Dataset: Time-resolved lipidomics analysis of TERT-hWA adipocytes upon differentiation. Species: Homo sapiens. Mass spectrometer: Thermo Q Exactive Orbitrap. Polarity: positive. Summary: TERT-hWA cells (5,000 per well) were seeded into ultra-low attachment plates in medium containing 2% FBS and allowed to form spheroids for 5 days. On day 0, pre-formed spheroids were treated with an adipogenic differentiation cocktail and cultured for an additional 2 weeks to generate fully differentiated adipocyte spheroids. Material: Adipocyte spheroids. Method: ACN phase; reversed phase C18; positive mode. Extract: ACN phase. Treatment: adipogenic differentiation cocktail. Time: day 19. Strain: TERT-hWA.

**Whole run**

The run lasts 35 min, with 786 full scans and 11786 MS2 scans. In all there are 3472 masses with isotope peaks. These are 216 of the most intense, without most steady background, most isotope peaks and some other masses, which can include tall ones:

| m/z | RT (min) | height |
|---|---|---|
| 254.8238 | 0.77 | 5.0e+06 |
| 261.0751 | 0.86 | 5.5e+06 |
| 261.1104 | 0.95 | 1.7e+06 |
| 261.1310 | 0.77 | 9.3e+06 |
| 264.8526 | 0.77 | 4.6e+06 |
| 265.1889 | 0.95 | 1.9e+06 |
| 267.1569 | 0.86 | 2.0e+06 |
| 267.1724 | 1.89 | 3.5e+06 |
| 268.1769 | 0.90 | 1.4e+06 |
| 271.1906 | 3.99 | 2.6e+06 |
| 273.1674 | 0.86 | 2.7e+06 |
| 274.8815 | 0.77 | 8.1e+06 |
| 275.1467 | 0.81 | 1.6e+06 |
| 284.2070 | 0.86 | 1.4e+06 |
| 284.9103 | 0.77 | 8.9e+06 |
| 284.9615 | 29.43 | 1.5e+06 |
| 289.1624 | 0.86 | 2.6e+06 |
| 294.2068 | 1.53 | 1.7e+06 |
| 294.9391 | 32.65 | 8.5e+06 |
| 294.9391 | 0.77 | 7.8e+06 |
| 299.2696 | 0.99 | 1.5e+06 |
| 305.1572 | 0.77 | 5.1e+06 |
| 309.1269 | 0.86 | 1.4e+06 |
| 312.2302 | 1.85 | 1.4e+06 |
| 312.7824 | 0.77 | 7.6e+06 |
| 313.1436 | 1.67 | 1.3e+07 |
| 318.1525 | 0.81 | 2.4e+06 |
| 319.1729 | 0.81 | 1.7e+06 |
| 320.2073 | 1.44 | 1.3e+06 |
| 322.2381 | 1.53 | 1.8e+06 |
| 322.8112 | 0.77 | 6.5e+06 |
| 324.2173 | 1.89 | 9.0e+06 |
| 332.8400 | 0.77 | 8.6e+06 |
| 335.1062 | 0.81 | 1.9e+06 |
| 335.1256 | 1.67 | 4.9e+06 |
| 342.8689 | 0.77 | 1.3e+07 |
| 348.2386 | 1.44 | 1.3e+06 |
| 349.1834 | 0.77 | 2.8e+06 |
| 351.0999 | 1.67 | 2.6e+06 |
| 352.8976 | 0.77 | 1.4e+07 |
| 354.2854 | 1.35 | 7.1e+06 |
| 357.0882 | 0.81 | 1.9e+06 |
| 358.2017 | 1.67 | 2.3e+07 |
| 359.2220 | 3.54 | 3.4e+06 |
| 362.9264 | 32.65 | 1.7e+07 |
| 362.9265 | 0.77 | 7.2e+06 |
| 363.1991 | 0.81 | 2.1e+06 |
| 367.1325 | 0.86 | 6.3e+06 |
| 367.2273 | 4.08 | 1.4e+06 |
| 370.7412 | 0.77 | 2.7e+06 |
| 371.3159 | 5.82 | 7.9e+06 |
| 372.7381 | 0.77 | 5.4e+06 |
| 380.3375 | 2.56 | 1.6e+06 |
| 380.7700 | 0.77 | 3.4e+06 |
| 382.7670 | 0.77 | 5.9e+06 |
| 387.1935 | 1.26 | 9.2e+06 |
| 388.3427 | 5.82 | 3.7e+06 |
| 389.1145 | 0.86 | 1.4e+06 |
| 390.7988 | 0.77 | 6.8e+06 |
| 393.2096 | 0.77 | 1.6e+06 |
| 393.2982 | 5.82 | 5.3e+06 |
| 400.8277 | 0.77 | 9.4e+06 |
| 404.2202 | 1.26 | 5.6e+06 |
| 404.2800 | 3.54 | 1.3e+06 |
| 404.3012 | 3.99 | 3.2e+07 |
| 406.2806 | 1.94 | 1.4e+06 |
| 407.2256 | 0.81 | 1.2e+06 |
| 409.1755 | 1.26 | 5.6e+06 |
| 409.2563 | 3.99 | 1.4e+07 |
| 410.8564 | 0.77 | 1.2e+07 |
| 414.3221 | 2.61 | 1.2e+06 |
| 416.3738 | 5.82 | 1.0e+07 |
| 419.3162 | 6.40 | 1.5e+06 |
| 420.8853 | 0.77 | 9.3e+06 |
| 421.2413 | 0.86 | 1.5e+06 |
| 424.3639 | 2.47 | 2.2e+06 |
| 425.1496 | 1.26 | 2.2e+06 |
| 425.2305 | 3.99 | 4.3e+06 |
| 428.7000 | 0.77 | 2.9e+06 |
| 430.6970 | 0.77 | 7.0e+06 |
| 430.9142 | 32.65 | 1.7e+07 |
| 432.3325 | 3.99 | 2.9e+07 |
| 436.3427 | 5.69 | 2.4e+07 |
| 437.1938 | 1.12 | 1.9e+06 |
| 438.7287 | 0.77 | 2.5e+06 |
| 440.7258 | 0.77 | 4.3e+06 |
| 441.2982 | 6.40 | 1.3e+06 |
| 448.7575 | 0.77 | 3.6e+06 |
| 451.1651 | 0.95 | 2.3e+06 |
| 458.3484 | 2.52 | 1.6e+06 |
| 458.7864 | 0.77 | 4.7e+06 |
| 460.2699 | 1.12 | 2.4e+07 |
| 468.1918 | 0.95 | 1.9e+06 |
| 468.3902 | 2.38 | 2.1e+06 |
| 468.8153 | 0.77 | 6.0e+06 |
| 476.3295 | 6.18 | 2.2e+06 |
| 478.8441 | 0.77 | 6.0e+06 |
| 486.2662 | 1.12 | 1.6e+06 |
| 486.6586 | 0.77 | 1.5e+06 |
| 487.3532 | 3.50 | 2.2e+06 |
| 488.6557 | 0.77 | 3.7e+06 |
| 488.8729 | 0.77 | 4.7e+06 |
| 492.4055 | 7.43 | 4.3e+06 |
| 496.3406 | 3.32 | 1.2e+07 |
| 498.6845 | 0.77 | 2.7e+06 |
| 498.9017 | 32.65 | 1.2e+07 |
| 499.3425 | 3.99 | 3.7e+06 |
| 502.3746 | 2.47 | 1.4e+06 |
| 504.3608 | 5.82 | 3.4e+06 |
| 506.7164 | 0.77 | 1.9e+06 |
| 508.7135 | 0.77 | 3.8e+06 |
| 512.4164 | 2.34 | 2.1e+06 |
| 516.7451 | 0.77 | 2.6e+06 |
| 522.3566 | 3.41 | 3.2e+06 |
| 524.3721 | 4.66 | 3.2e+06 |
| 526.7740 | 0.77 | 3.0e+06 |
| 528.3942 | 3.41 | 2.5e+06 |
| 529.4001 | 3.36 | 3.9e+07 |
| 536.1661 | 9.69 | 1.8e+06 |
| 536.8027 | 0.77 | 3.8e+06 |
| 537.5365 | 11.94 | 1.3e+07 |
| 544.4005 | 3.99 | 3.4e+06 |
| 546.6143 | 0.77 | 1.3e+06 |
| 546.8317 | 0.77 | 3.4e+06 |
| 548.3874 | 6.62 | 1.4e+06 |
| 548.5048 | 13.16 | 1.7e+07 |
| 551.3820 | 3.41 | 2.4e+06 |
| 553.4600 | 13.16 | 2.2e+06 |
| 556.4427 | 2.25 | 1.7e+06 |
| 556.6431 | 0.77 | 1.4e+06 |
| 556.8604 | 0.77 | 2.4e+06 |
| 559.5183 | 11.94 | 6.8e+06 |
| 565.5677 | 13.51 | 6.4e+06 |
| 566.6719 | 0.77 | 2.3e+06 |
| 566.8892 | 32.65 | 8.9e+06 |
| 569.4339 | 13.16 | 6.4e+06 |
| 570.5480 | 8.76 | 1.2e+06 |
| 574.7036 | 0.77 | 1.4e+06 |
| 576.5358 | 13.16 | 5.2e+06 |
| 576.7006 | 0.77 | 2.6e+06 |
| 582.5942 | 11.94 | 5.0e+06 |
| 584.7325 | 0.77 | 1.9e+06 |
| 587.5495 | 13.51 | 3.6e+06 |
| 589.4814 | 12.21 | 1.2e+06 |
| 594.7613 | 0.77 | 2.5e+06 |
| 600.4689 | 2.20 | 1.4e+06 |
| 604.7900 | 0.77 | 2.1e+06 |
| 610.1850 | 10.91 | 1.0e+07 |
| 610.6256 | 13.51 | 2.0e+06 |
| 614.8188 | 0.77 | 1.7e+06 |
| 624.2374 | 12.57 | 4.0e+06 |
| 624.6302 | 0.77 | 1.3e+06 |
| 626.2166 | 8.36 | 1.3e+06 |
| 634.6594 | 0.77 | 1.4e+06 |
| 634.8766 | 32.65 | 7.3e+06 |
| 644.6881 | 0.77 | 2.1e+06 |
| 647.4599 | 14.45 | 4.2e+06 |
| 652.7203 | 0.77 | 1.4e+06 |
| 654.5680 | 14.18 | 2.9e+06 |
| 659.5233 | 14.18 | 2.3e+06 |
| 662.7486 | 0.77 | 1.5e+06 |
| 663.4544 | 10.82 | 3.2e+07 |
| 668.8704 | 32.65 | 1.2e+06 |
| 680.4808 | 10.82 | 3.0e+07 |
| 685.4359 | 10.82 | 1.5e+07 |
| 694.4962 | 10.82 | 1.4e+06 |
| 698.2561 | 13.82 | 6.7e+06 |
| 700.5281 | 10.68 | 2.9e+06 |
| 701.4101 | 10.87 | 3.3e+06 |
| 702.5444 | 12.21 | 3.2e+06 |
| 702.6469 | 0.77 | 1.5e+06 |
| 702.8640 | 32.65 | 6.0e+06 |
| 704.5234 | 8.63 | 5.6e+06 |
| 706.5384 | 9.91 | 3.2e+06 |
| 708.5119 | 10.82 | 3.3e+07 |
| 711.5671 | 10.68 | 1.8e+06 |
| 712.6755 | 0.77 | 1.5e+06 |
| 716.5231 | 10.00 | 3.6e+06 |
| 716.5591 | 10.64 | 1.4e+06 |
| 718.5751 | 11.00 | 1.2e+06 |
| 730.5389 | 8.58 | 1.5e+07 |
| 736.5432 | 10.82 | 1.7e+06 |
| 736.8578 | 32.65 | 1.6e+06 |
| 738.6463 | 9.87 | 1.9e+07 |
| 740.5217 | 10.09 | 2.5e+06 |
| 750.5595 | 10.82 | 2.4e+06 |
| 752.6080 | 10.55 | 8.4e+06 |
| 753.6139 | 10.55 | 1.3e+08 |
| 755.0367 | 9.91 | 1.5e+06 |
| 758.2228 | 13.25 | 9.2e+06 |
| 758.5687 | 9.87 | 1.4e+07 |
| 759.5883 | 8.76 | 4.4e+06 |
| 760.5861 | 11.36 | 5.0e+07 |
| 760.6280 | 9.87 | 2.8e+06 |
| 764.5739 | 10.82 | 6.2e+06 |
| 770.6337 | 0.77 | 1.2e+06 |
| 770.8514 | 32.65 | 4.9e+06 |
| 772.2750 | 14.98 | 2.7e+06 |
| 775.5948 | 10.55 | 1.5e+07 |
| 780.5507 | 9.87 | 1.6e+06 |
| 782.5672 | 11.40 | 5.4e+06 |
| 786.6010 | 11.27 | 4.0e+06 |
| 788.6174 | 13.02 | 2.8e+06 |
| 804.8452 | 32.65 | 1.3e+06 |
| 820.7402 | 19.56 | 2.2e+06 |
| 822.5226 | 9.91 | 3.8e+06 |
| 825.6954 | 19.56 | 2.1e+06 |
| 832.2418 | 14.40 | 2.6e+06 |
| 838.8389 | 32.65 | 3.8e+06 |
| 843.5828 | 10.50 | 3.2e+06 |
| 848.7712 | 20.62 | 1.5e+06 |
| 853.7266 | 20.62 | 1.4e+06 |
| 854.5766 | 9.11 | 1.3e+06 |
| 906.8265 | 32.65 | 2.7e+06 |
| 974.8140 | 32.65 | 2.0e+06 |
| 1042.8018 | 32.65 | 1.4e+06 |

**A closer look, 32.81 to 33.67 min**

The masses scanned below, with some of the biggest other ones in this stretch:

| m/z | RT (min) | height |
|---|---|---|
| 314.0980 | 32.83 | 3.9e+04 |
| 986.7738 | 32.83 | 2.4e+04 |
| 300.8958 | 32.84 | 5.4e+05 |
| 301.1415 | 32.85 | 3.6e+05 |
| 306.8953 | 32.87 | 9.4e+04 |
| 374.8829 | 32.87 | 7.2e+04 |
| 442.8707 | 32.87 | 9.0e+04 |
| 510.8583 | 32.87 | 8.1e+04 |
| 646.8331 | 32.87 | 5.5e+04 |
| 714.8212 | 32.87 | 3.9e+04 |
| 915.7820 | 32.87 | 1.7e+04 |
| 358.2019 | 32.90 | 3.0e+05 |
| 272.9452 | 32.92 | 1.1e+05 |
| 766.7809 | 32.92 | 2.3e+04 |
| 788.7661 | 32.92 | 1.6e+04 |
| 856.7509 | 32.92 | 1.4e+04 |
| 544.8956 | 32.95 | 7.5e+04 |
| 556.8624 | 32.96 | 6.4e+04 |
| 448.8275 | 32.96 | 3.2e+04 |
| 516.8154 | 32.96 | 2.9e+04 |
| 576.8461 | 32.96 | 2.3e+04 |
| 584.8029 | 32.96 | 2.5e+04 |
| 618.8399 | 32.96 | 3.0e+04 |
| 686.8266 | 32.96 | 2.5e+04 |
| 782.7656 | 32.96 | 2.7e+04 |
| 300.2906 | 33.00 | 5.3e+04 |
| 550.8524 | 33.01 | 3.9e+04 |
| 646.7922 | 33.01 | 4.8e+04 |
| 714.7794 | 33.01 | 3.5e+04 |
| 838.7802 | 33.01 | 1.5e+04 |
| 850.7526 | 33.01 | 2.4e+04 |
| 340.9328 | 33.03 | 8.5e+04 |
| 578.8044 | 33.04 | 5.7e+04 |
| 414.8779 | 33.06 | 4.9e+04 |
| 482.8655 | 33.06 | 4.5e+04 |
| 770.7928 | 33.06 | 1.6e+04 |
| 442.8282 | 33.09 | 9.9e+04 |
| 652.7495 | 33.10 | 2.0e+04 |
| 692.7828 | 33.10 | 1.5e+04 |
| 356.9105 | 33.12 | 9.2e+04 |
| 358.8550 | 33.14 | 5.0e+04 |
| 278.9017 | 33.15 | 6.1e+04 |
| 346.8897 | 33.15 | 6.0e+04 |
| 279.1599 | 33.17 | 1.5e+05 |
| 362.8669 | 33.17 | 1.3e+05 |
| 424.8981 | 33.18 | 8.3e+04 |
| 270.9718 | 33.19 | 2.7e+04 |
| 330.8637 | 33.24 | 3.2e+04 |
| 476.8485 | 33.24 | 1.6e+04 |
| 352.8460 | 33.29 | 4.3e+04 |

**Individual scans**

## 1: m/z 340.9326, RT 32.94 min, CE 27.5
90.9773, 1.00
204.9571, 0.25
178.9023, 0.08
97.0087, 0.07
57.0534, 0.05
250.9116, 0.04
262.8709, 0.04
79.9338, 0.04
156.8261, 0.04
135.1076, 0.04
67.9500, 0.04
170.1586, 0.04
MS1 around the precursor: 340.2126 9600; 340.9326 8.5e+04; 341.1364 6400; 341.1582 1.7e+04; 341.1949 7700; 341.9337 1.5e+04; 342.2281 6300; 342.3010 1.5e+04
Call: Likely inorganic or metal-containing ion. Confidence 0.80.

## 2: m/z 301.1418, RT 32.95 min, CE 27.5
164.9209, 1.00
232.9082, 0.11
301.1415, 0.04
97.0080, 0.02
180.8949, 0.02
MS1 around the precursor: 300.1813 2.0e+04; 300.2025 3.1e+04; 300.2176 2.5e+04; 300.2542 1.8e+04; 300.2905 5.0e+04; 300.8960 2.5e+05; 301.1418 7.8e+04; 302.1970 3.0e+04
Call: Ion formula C16H22NaO4+; adduct and structure open. Another ion of the same compound would help confirm this. Some main peaks are unassigned, so the spectrum may be mixed. The spectrum may be mixed.

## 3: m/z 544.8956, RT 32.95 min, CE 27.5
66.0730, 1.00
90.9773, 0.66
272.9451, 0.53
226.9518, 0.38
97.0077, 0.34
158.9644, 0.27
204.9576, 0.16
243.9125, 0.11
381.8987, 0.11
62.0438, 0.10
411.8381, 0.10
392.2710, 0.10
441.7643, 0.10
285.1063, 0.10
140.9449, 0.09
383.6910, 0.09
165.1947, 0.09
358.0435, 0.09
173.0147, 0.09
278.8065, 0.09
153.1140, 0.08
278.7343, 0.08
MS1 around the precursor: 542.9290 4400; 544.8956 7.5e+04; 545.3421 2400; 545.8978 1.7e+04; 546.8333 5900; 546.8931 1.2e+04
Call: Likely inorganic or metal-containing ion. This scan alone may not settle the call. Confidence 0.78.

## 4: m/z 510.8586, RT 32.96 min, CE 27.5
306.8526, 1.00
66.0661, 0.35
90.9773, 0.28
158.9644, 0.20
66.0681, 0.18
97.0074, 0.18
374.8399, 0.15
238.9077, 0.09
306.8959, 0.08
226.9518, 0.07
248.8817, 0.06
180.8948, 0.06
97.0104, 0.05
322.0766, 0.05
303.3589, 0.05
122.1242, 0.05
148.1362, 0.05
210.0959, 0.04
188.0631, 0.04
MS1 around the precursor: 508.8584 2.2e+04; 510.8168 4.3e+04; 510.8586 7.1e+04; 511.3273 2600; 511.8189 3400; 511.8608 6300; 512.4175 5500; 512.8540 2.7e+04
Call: Likely inorganic or metal-containing ion. Confidence 0.80.

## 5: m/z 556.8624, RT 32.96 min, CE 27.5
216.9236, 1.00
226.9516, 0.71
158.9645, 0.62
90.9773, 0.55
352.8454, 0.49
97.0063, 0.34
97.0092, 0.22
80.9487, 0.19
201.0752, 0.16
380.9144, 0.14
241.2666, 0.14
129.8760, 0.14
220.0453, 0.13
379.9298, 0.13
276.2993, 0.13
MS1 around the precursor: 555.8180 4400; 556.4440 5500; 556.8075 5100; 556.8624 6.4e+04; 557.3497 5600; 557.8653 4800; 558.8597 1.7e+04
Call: Likely inorganic or metal-containing ion. Confidence 0.80.

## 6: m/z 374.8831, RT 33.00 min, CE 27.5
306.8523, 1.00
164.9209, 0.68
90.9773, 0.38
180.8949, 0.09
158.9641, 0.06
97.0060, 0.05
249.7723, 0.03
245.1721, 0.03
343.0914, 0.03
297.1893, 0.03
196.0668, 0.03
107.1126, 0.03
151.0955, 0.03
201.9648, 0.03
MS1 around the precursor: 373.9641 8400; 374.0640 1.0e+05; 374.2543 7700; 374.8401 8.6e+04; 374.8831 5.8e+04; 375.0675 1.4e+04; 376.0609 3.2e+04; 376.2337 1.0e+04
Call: Likely inorganic or metal-containing ion. Confidence 0.80. The spectrum may be mixed.

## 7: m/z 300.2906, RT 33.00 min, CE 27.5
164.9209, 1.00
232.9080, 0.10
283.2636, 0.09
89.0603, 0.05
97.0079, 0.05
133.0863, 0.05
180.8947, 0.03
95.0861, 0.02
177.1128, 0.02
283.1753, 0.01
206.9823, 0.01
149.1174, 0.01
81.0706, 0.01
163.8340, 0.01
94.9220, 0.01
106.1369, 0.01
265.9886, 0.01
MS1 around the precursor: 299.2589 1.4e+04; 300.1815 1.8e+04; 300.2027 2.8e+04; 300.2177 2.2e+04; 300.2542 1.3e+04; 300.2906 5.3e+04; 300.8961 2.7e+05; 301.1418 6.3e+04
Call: Tentative composition C18H38NO2+. Some main peaks are unassigned, so the spectrum may be mixed. The spectrum may be mixed.

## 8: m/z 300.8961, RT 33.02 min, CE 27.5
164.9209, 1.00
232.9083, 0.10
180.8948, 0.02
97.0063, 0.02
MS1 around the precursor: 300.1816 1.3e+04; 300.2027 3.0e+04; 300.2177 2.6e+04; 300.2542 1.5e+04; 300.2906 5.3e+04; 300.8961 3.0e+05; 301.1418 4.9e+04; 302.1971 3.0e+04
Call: Likely inorganic or metal-containing ion. Confidence 0.80.

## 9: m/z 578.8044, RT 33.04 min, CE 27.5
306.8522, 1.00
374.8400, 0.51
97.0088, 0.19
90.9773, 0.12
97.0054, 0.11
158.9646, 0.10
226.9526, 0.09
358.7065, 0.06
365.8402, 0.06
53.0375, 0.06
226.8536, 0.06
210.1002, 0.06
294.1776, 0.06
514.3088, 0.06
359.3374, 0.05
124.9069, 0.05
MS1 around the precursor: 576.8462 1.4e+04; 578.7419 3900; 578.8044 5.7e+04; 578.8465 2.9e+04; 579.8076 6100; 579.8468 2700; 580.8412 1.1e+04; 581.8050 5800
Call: Likely inorganic or metal-containing ion. Confidence 0.80.

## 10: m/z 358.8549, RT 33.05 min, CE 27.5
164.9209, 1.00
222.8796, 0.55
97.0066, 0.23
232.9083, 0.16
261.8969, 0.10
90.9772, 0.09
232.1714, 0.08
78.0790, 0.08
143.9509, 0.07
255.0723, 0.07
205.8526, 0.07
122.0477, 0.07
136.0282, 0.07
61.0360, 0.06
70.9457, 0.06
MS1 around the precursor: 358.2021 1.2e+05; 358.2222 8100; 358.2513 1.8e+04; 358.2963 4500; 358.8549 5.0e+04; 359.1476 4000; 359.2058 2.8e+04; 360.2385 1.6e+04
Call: Likely inorganic or metal-containing ion. Confidence 0.80.

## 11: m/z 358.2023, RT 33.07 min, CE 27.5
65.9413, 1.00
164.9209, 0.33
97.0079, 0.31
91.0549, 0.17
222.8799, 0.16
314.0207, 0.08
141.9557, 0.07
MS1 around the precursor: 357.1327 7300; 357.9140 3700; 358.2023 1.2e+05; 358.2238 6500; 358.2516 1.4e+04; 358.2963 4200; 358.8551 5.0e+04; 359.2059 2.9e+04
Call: Tentative composition C21H28NO4+. This scan alone may not settle the call. Some main peaks are unassigned, so the spectrum may be mixed.

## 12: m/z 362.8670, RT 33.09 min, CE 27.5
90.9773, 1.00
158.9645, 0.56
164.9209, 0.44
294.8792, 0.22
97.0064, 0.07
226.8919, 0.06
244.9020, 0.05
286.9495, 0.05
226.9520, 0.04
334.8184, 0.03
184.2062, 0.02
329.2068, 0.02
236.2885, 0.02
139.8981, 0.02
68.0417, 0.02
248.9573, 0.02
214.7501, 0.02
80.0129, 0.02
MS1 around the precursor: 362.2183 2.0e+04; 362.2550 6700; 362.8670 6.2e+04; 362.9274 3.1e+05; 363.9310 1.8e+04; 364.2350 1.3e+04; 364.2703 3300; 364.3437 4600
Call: Likely inorganic or metal-containing ion. Confidence 0.80. The spectrum may be mixed.

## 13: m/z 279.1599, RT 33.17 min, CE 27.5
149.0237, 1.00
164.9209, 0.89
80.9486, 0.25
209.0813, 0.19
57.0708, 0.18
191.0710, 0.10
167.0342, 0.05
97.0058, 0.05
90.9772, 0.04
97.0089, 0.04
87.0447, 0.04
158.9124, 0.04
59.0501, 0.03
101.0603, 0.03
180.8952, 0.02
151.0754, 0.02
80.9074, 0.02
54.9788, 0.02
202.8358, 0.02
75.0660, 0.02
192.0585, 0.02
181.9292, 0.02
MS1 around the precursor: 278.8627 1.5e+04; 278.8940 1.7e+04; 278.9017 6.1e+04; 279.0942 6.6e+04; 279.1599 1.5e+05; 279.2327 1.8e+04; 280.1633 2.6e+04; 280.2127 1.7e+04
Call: Ion formula C16H23O4+; adduct and structure open. This scan alone may not settle the call. Confidence 0.92. The spectrum may be mixed.
Annotated peaks: 57.0708 = C4H9+; 87.0447 = C4H7O2+; 149.0237 = C8H5O3+; 167.0342 = C8H7O4+; 191.0710 = C11H11O3+ (loss of C5H12O); 209.0813 = C11H13O4+ (loss of C5H10)
Candidates for C16H22O4 [M+H]+, with the chance of each: 0.10 O=C1CCC2(CC1)OOC1(O2)C2CC3CC(C2)CC1C3; 0.90 none of these

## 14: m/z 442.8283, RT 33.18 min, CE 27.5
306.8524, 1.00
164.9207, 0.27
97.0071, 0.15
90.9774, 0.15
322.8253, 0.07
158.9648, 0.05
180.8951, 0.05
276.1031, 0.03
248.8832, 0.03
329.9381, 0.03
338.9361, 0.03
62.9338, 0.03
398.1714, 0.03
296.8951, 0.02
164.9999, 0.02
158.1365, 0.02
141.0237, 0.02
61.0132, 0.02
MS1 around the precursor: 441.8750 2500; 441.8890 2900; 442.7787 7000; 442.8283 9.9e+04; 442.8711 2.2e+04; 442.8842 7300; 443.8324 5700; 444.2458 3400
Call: Likely inorganic or metal-containing ion. Confidence 0.80.

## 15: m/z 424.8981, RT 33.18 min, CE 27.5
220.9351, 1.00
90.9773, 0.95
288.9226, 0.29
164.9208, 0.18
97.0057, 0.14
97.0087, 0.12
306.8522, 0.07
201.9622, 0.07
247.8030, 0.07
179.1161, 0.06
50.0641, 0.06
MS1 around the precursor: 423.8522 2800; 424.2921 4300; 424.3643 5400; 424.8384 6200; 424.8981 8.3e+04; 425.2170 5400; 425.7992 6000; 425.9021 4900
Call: Likely inorganic or metal-containing ion. This scan alone may not settle the call. Confidence 0.78.

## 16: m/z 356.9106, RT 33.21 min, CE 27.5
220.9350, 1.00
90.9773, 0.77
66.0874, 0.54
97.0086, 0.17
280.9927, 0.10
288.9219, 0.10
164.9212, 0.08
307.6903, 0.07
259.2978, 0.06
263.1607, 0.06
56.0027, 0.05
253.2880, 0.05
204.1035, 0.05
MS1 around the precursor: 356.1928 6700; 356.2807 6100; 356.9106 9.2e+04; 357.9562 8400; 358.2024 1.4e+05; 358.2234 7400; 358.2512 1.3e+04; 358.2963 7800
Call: Likely inorganic or metal-containing ion. Confidence 0.80.

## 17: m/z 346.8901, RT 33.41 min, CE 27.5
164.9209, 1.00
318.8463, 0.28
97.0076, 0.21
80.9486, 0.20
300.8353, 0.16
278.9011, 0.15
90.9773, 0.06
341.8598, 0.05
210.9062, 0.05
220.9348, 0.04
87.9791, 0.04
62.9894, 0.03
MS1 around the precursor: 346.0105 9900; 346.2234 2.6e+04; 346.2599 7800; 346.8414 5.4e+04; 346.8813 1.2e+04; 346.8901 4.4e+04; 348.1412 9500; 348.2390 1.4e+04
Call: Likely inorganic or metal-containing ion. Confidence 0.80. The spectrum may be mixed.

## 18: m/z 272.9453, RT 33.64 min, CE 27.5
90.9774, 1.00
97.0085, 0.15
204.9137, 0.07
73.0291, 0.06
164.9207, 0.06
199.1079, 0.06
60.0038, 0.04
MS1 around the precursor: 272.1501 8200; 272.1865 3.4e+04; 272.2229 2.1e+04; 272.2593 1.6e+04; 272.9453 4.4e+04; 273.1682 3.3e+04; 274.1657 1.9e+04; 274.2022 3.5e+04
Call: Likely inorganic or metal-containing ion. Confidence 0.80. The spectrum may be mixed.

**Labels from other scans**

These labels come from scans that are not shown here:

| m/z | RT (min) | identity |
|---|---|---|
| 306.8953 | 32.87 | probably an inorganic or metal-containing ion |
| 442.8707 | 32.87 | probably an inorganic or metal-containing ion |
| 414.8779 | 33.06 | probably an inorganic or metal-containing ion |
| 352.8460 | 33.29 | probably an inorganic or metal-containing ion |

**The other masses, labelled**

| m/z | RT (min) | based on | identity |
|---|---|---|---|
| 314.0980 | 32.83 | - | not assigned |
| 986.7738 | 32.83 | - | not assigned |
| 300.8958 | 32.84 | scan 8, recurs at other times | probably an inorganic or metal-containing ion (perhaps background, or a peak's tail) |
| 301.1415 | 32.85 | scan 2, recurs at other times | probably C16H22NaO4+ (the spectrum may be mixed) (perhaps background, or a peak's tail) |
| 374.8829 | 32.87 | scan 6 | probably an inorganic or metal-containing ion |
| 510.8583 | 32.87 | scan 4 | probably an inorganic or metal-containing ion |
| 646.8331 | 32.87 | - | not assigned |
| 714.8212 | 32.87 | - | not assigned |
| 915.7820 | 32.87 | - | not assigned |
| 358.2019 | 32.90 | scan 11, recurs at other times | tentatively C21H28NO4+ (the spectrum may be mixed) (perhaps background, or a peak's tail) |
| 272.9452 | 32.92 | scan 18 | probably an inorganic or metal-containing ion |
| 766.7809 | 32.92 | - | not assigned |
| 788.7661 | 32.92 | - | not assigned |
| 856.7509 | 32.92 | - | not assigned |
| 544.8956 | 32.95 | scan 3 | probably an inorganic or metal-containing ion |
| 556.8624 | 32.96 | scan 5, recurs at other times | probably an inorganic or metal-containing ion (perhaps background, or a peak's tail) |
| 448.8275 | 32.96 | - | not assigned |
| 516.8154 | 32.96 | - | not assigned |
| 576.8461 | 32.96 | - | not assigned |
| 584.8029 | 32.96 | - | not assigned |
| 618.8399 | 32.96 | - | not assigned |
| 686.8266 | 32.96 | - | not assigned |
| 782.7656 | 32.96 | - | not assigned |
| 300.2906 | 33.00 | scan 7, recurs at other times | tentatively C18H38NO2+ (the spectrum may be mixed) (perhaps background, or a peak's tail) |
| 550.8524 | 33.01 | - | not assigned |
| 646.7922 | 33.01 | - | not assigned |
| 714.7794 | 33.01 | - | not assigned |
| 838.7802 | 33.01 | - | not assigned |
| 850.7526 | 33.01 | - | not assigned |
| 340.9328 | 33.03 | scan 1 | probably an inorganic or metal-containing ion |
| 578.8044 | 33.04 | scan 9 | probably an inorganic or metal-containing ion |
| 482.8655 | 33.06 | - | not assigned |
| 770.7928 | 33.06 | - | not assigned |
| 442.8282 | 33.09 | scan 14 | probably an inorganic or metal-containing ion |
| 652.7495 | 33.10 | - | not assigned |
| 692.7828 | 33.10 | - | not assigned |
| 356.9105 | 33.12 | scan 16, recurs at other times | probably an inorganic or metal-containing ion (perhaps background, or a peak's tail) |
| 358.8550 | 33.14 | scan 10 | probably an inorganic or metal-containing ion |
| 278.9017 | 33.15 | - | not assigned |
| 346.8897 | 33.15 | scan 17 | probably an inorganic or metal-containing ion |
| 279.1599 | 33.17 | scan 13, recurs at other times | probably C16H23O4+ (the spectrum may be mixed) (perhaps background, or a peak's tail) |
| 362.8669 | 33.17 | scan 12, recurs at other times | probably an inorganic or metal-containing ion (perhaps background, or a peak's tail) |
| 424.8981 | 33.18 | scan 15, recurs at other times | probably an inorganic or metal-containing ion (perhaps background, or a peak's tail) |
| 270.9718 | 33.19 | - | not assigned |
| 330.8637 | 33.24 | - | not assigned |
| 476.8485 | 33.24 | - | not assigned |